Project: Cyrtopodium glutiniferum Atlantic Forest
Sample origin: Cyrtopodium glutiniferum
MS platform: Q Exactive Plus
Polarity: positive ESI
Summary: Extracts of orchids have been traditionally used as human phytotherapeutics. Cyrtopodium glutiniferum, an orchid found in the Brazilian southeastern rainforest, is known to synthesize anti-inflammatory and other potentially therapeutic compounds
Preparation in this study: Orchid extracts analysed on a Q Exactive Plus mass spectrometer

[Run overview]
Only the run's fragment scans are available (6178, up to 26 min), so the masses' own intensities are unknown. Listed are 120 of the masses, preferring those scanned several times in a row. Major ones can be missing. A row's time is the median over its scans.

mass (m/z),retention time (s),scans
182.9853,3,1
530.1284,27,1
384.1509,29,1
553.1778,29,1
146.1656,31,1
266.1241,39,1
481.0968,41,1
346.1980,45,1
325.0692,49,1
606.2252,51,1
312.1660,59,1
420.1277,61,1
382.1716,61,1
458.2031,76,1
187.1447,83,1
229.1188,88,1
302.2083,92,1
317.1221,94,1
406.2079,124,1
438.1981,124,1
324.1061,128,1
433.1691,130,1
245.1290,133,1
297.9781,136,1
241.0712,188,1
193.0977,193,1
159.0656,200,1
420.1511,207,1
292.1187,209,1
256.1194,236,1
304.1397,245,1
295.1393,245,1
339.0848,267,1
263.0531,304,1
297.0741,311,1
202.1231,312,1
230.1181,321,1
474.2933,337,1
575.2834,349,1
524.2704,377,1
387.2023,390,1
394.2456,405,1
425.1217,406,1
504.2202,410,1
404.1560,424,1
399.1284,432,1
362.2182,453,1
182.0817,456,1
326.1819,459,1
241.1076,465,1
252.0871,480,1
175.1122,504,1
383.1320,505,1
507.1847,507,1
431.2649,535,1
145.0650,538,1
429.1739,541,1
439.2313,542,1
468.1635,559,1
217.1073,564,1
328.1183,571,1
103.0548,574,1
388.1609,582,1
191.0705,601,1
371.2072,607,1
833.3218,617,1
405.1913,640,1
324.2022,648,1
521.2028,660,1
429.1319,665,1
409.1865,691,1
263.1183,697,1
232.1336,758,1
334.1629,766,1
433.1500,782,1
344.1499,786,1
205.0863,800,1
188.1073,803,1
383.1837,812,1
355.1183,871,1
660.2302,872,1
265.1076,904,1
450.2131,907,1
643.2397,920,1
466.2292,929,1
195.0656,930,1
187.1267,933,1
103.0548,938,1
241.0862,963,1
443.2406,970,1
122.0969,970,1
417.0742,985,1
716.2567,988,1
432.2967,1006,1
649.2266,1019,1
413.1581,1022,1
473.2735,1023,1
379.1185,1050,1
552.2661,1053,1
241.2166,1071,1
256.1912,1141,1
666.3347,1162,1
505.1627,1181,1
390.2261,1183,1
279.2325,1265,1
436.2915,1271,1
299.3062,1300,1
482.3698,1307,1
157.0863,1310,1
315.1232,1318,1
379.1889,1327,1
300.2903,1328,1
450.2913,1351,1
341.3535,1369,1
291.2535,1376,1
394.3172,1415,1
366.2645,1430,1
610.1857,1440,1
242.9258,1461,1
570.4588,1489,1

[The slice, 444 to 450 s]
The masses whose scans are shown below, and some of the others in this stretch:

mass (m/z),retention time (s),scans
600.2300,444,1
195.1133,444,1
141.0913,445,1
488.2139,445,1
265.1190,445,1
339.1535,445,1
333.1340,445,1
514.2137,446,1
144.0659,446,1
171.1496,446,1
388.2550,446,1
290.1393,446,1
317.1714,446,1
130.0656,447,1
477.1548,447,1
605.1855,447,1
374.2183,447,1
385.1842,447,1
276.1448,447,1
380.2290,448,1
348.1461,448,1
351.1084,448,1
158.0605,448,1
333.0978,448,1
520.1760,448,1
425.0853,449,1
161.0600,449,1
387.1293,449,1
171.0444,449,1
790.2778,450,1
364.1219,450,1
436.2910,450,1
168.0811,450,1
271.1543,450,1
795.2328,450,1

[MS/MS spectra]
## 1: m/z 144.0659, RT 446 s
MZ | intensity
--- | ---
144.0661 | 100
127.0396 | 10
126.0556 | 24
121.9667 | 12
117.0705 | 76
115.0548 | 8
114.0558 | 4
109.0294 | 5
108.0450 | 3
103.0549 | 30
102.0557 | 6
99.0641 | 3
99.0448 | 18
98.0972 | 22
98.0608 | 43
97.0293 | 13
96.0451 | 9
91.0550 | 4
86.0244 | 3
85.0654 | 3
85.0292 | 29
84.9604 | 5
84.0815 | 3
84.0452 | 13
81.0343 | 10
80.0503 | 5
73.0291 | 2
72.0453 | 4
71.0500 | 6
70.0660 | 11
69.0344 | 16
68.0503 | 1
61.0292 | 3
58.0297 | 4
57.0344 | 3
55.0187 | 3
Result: Ion formula C6H10NO3+; adduct and structure open. Estimated probability 0.99.
Peak formulas, by exact mass:
  144.0661 C6H10NO3+ precursor
  127.0396 C6H7O3+ loss of NH3
  126.0556 C6H8NO2+ loss of H2O
  114.0558 C5H8NO2+ loss of CH2O
  109.0294 C6H5O2+ loss of H2O + NH3
  108.0450 C6H6NO+ loss of 2 H2O
  102.0557 C4H8NO2+ loss of C2H2O
  99.0448 C5H7O2+ loss of CH3NO
  98.0608 C5H8NO+ loss of CH2O2
  97.0293 C5H5O2+ loss of CH5NO
  96.0451 C5H6NO+ loss of CH4O2
  86.0244 C3H4NO2+ loss of C3H6O
  85.0292 C4H5O2+ loss of C2H5NO
  84.0452 C4H6NO+ loss of C2H4O2
  81.0343 C5H5O+ loss of CH5NO2
  80.0503 C5H6N+ loss of CH2O2 + H2O
  72.0453 C3H6NO+ loss of C3H4O2
  71.0500 C4H7O+ loss of C2H3NO2
  70.0660 C4H8N+ loss of C2H2O3
  69.0344 C4H5O+ loss of C2H5NO2
  58.0297 C2H4NO+ loss of C4H6O2
  55.0187 C3H3O+ loss of C3H7NO2

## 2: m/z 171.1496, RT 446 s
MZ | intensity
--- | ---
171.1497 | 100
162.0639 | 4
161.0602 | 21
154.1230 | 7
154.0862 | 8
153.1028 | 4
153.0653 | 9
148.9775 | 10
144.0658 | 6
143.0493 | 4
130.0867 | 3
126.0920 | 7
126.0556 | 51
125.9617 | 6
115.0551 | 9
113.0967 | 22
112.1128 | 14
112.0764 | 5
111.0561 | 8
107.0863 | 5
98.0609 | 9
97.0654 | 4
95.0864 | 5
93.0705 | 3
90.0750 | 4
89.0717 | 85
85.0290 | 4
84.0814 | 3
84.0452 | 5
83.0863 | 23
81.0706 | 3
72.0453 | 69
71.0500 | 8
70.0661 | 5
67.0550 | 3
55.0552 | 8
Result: Likely formula C9H18N2O ([M+H]+, ion C9H19N2O+). Estimated probability 0.91.
Peak formulas, by exact mass:
  171.1497 C9H19N2O+ precursor
  154.1230 C9H16NO+ loss of NH3
  126.0920 C7H12NO+ loss of C2H7N
  113.0967 C7H13O+ loss of C2H6N2
  112.1128 C7H14N+ loss of C2H5NO
  112.0764 C6H10NO+ loss of C3H9N
  107.0863 C8H11+
  98.0609 C5H8NO+ loss of C4H11N
  97.0654 C6H9O+ loss of C3H10N2
  95.0864 C7H11+ loss of C2H8N2O
  89.0717 C3H9N2O+ loss of C6H10
  84.0452 C4H6NO+ loss of C5H13N
  83.0863 C6H11+ loss of C3H8N2O
  72.0453 C3H6NO+ loss of C6H13N
  71.0500 C4H7O+ loss of C5H12N2
  70.0661 C4H8N+ loss of C5H11NO
  55.0552 C4H7+ loss of C5H12N2O
Structure candidates for C9H18N2O [M+H]+, most likely first:
  3-Cyclohexyl-1,1-dimethylurea, CN(C)C(=O)NC1CCCCC1 (0.19)
  other (0.81)

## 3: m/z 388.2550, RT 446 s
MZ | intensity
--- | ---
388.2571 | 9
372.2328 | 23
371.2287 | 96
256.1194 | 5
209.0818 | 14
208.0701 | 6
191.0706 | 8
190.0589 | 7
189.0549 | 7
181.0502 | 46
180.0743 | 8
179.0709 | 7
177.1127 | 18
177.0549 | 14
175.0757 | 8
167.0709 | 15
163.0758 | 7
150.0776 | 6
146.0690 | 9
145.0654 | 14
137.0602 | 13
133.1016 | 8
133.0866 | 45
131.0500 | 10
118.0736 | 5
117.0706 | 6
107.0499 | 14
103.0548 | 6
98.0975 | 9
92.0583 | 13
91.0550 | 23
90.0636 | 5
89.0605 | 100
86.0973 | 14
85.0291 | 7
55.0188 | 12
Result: [M+NH4]+ of C16H34O9, probably Octaethylene glycol, OCCOCCOCCOCCOCCOCCOCCOCCO. Estimated probability 0.83.
Peak formulas, by exact mass:
  388.2571 C16H38NO9+ precursor
  371.2287 C16H35O9+ loss of NH3
  209.0818 C11H13O4+
  191.0706 C11H11O3+
  181.0502 C9H9O4+
  179.0709 C10H11O3+
  177.1127 C8H17O4+ (*CCOCCOCCOCCO)
  177.0549 C10H9O3+
  175.0757 C11H11O2+
  167.0709 C9H11O3+
  163.0758 C10H11O2+
  150.0776 C5H12NO4+
  145.0654 C10H9O+
  137.0602 C8H9O2+
  133.1016 C10H13+
  133.0866 C6H13O3+ (*CCOCCOCCO)
  131.0500 C9H7O+
  117.0706 C9H9+
  107.0499 C7H7O+
  103.0548 C8H7+
  91.0550 C7H7+
  89.0605 C4H9O2+ (*CCOCCO)
  85.0291 C4H5O2+
  55.0188 C3H3O+
Structure candidates for C16H34O9 [M+NH4]+, most likely first:
  Octaethylene glycol, OCCOCCOCCOCCOCCOCCOCCOCCO (0.83)
  other (0.17)

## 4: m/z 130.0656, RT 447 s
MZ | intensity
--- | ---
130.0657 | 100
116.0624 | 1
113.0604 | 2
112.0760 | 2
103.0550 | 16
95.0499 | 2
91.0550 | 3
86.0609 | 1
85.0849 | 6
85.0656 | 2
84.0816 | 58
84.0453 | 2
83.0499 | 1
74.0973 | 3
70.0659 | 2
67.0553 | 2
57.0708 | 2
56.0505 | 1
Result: Tentative composition C9H8N+. May be an in-source fragment.

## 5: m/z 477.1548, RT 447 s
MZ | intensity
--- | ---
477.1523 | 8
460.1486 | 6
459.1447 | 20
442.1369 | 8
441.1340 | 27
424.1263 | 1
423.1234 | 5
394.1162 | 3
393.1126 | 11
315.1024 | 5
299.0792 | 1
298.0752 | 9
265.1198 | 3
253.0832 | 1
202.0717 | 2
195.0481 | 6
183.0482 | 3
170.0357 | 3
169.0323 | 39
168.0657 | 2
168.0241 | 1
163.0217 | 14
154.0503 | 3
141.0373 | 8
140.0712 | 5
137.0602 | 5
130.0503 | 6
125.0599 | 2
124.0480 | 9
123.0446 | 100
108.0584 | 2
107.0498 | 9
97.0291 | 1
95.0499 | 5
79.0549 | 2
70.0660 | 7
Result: Tentative composition C19H29N2O10S+. Estimated probability 0.80.
Peak formulas, by exact mass:
  477.1523 C19H29N2O10S+ precursor
  459.1447 C19H27N2O9S+ loss of H2O
  441.1340 C19H25N2O8S+ loss of 2 H2O
  423.1234 C19H23N2O7S+ loss of 3 H2O
  393.1126 C18H21N2O6S+
  315.1024 C13H19N2O5S+ loss of C6H10O5
  298.0752 C13H16NO5S+ loss of C6H13NO5
  195.0481 C10H11O2S+
  169.0323 C8H9O2S+
  163.0217 C9H7OS+
  141.0373 C7H9OS+
  140.0712 C7H10NO2+
  137.0602 C8H9O2+
  130.0503 C5H8NO3+
  123.0446 C7H7O2+
  107.0498 C7H7O+
  95.0499 C6H7O+
  70.0660 C4H8N+

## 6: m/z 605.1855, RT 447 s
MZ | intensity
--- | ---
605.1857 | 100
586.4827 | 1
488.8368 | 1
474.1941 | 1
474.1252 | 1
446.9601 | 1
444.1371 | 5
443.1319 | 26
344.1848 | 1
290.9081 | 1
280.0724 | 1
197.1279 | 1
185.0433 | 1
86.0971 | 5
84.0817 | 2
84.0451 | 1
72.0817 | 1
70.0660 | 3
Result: Small ions: 86.0971 C5H12N+, 84.0817 C5H10N+. Possible markers: 86.0971 (leucine or isoleucine immonium).

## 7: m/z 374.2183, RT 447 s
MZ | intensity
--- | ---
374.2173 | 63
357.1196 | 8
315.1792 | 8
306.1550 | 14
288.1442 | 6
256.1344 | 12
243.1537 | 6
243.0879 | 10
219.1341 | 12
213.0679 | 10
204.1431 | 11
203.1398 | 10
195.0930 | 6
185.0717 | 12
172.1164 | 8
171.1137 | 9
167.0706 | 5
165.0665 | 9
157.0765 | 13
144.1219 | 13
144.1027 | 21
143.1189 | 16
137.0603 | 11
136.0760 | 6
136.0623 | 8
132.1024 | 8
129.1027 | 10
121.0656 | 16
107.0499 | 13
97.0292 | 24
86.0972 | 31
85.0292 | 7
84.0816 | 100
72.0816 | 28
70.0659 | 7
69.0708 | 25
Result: Tentative composition C18H32NO7+. This ion alone may not settle the call. Estimated probability 0.64.
Peak formulas, by exact mass:
  374.2173 C18H32NO7+ precursor
  256.1344 C16H18NO2+
  243.0879 C11H15O6+ loss of C7H17NO
  167.0706 C9H11O3+
  144.1027 C7H14NO2+
  137.0603 C8H9O2+
  136.0760 C8H10NO+
  132.1024 C6H14NO2+
  121.0656 C8H9O+
  107.0499 C7H7O+
  97.0292 C5H5O2+
  86.0972 C5H12N+
  85.0292 C4H5O2+
  84.0816 C5H10N+
  72.0816 C4H10N+
  70.0659 C4H8N+
  69.0708 C5H9+

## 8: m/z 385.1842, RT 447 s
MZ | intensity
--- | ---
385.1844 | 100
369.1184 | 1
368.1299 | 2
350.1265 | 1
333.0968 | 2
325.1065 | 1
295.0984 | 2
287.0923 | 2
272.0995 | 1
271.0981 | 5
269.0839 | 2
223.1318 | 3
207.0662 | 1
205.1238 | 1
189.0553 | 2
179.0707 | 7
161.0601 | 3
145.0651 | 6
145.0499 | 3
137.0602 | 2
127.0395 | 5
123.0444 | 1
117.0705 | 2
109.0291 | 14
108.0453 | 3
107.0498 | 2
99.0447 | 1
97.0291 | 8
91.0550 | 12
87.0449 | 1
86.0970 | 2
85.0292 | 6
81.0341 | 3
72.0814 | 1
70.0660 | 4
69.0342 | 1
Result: Precursor loses C6H10O5 to 223.1318. Small ions: 145.0651 C10H9O+, 127.0395 C6H7O3+, 123.0444 C7H7O2+, 117.0705 C9H9+, 109.0291 C6H5O2+, 108.0453 C6H6NO+, 107.0498 C7H7O+, 99.0447 C5H7O2+, 97.0291 C5H5O2+, 91.0550 C7H7+, 87.0449 C4H7O2+, 86.0970 C5H12N+, 85.0292 C4H5O2+, 81.0341 C5H5O+, 72.0814 C4H10N+, 70.0660 C4H8N+, 69.0342 C4H5O+. Possible markers: 91.0550 (benzyl or tropylium), 86.0970 (leucine or isoleucine immonium), 70.0660 (proline immonium).

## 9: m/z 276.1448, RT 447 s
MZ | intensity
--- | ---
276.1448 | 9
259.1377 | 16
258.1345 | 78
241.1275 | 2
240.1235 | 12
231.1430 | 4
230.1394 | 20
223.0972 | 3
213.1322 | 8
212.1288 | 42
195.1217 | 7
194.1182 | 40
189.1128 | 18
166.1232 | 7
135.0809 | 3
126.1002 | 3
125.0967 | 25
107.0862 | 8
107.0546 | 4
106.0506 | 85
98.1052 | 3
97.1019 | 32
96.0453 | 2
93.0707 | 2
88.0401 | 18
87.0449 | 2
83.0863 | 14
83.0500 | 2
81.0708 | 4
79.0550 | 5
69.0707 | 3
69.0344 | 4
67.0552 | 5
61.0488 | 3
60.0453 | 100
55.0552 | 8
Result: Likely formula C12H21NO6 ([M+H]+, ion C12H22NO6+). Estimated probability 1.00.
Peak formulas, by exact mass:
  276.1448 C12H22NO6+ precursor
  258.1345 C12H20NO5+ loss of H2O
  240.1235 C12H18NO4+ loss of 2 H2O
  230.1394 C11H20NO4+ loss of CH2O2
  212.1288 C11H18NO3+ loss of CH2O2 + H2O
  194.1182 C11H16NO2+
  189.1128 C9H17O4+ loss of C3H5NO2
  166.1232 C10H16NO+ loss of C2H6O5
  125.0967 C8H13O+ loss of C4H9NO5
  107.0862 C8H11+ loss of C4H11NO6
  106.0506 C3H8NO3+ loss of C9H14O3
  97.1019 C7H13+ loss of C5H9NO6
  88.0401 C3H6NO2+ loss of C9H16O4
  83.0863 C6H11+ loss of C6H11NO6
  81.0708 C6H9+ loss of C6H13NO6
  79.0550 C6H7+ loss of C6H15NO6
  67.0552 C5H7+
  60.0453 C2H6NO+
  55.0552 C4H7+
Structure candidates for C12H21NO6 [M+H]+, most likely first:
  O=C(O)CCCCCCCC(=O)NC(CO)C(=O)O (in silico) (0.14)
  other (0.86)

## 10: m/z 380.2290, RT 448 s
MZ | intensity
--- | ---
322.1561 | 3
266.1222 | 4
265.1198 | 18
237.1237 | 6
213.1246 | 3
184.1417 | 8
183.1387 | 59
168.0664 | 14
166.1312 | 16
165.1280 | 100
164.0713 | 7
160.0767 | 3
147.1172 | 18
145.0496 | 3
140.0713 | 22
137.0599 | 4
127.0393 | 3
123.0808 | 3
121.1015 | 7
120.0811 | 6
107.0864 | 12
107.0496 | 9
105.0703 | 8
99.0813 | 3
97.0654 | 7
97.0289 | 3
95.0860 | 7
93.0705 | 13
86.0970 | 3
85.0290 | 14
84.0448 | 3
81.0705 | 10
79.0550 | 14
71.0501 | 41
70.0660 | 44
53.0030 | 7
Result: Ion formula C17H34NO8+; adduct and structure open. Estimated probability 0.97.
Peak formulas, by exact mass:
  183.1387 C11H19O2+ loss of C6H15NO6
  168.0664 C8H10NO3+
  165.1280 C11H17O+
  164.0713 C9H10NO2+
  147.1172 C11H15+
  121.1015 C9H13+
  107.0864 C8H11+
  107.0496 C7H7O+
  105.0703 C8H9+
  97.0654 C6H9O+
  95.0860 C7H11+
  93.0705 C7H9+
  85.0290 C4H5O2+
  81.0705 C6H9+
  79.0550 C6H7+
  71.0501 C4H7O+
  53.0030 C3HO+

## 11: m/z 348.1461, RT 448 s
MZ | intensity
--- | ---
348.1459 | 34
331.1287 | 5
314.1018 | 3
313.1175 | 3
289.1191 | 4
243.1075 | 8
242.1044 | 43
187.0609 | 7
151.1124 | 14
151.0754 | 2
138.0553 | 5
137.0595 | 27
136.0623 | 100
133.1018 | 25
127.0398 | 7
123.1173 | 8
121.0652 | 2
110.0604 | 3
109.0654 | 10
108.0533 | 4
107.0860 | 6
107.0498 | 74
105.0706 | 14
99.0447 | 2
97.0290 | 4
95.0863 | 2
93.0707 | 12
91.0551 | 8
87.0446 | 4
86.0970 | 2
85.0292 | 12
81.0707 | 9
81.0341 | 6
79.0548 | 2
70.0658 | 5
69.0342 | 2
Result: Formula candidates: C19H18N5O2+, score 0.46. Small ions: 151.1124 C10H15O+, 138.0553 C7H8NO2+, 136.0623 C5H6N5+, 133.1018 C10H13+, 127.0398 C6H7O3+, 123.1173 C9H15+, 109.0654 C7H9O+, 107.0860 C8H11+, 107.0498 C7H7O+, 105.0706 C8H9+, 93.0707 C7H9+, 91.0551 C7H7+, 85.0292 C4H5O2+, 81.0707 C6H9+, 81.0341 C5H5O+. Possible markers: 136.0623 (protonated adenine).

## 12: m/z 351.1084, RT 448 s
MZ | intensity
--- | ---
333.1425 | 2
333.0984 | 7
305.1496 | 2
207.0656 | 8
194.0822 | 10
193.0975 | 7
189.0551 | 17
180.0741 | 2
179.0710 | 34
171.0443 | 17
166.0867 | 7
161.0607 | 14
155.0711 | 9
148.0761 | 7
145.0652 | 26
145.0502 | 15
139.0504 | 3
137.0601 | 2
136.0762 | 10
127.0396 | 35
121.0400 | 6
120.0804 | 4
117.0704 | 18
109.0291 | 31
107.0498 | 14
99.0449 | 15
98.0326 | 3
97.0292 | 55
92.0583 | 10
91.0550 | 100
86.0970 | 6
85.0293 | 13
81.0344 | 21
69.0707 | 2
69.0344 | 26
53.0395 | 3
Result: Ion formula C17H19O8+; adduct and structure open. Estimated probability 0.99.
Peak formulas, by exact mass:
  333.0984 C17H17O7+ loss of H2O
  207.0656 C11H11O4+ loss of C6H8O4
  189.0551 C11H9O3+ loss of C6H10O5
  179.0710 C10H11O3+ loss of C7H8O5
  171.0443 C11H7O2+ loss of C6H12O6
  161.0607 C10H9O2+ loss of C7H10O6
  155.0711 C8H11O3+ loss of C9H8O5
  145.0652 C10H9O+
  145.0502 C6H9O4+
  127.0396 C6H7O3+
  117.0704 C9H9+
  109.0291 C6H5O2+
  107.0498 C7H7O+
  99.0449 C5H7O2+
  97.0292 C5H5O2+
  91.0550 C7H7+
  85.0293 C4H5O2+
  81.0344 C5H5O+
  69.0344 C4H5O+

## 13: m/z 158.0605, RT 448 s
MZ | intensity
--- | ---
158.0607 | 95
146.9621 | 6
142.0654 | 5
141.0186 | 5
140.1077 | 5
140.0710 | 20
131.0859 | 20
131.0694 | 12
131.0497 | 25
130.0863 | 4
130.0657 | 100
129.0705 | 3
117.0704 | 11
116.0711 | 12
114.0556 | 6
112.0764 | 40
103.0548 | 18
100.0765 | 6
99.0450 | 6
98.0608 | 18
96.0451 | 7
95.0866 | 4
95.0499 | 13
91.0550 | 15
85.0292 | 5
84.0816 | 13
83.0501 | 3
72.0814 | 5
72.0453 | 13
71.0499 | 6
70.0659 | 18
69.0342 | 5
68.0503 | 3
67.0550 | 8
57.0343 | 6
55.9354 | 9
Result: Tentative composition C10H8NO+.

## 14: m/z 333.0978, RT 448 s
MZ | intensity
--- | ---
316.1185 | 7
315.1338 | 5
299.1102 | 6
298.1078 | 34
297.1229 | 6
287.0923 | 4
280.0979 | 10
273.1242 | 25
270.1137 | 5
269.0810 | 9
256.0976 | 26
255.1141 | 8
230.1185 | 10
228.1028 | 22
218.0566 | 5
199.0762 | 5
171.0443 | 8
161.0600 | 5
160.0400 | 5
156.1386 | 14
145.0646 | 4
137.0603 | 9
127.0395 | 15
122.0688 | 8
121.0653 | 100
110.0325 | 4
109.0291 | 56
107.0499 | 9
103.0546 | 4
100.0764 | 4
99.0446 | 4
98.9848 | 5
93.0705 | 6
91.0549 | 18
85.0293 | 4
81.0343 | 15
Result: Ion formula C17H17O7+; adduct and structure open. This ion alone may not settle the call. Estimated probability 0.94.
Peak formulas, by exact mass:
  287.0923 C16H15O5+ loss of CH2O2
  199.0762 C13H11O2+ loss of C4H6O5
  171.0443 C11H7O2+ loss of C6H10O5
  161.0600 C10H9O2+ loss of C7H8O5
  145.0646 C10H9O+ loss of C7H8O6
  137.0603 C8H9O2+ loss of C9H8O5
  127.0395 C6H7O3+
  121.0653 C8H9O+
  109.0291 C6H5O2+
  107.0499 C7H7O+
  93.0705 C7H9+
  91.0549 C7H7+
  81.0343 C5H5O+

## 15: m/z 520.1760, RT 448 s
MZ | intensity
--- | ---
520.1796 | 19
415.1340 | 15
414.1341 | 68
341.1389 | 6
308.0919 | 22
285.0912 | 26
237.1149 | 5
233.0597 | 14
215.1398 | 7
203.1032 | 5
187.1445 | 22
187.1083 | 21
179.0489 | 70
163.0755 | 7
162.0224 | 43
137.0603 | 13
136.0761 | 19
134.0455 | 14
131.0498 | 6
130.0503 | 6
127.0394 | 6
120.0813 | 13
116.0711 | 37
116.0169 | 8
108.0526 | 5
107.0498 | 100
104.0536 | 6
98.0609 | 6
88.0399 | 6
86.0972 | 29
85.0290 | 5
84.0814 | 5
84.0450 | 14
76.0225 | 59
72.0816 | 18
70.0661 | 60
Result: Formula candidates: C24H30N3O8S+, score 0.25. Small ions: 137.0603 C8H9O2+, 136.0761 C8H10NO+, 130.0503 C5H8NO3+, 127.0394 C6H7O3+, 120.0813 C8H10N+, 116.0711 C5H10NO2+, 107.0498 C7H7O+, 98.0609 C5H8NO+, 88.0399 C3H6NO2+, 86.0972 C5H12N+, 85.0290 C4H5O2+, 84.0450 C4H6NO+, 72.0816 C4H10N+. Possible markers: 136.0761 (tyrosine immonium), 86.0972 (leucine or isoleucine immonium).

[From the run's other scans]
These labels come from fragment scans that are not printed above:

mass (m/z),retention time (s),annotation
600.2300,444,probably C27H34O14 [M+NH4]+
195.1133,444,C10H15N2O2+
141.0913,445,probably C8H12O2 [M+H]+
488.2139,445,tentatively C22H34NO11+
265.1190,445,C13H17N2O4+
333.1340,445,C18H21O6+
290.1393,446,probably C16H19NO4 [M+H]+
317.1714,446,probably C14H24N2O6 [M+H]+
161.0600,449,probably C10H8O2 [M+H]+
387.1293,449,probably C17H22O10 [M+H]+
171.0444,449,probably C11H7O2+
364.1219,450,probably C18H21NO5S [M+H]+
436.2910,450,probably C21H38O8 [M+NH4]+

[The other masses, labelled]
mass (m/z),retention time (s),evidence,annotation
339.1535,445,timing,probably [M+Na]+ of the molecule that gives 317.1714 (C14H24N2O6)
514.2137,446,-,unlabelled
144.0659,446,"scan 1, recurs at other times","C6H10NO3+ (perhaps background, or a peak's tail)"
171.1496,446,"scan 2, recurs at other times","probably C9H18N2O [M+H]+ (perhaps background, or a peak's tail)"
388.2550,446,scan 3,"likely Octaethylene glycol, C16H34O9 [M+NH4]+, usually a lab contaminant"
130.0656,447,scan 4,tentatively C9H8N+
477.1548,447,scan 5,tentatively C19H29N2O10S+
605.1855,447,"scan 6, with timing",probably [M+Na]+ of the molecule that gives 600.2300 (C27H34O14)
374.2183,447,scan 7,tentatively C18H32NO7+
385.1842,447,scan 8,unlabelled
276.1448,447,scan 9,probably C12H21NO6 [M+H]+
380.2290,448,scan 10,C17H34NO8+
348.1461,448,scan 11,unlabelled
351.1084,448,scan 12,C17H19O8+
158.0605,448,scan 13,tentatively C10H8NO+
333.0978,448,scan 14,probably C17H17O7+
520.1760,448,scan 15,unlabelled
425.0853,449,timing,probably [M+K]+ of the molecule that gives 387.1293 (C17H22O10)
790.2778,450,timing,probably [2M+NH4]+ of the molecule that gives 387.1293 (C17H22O10)
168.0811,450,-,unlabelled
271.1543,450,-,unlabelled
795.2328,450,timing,probably [2M+Na]+ of the molecule that gives 387.1293 (C17H22O10)

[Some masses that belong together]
- At 444 s, 2 masses probably come from one molecule, C27H34O14: 600.2300 [M+NH4]+ and 605.1855 [M+Na]+.
- At 446 s, 2 masses probably come from one molecule, C14H24N2O6: 317.1714 [M+H]+ and 339.1535 [M+Na]+.
- At 449 s, 4 masses probably come from one molecule, C17H22O10: 387.1293 [M+H]+, 425.0853 [M+K]+, 795.2328 [2M+Na]+ and 790.2778 [2M+NH4]+.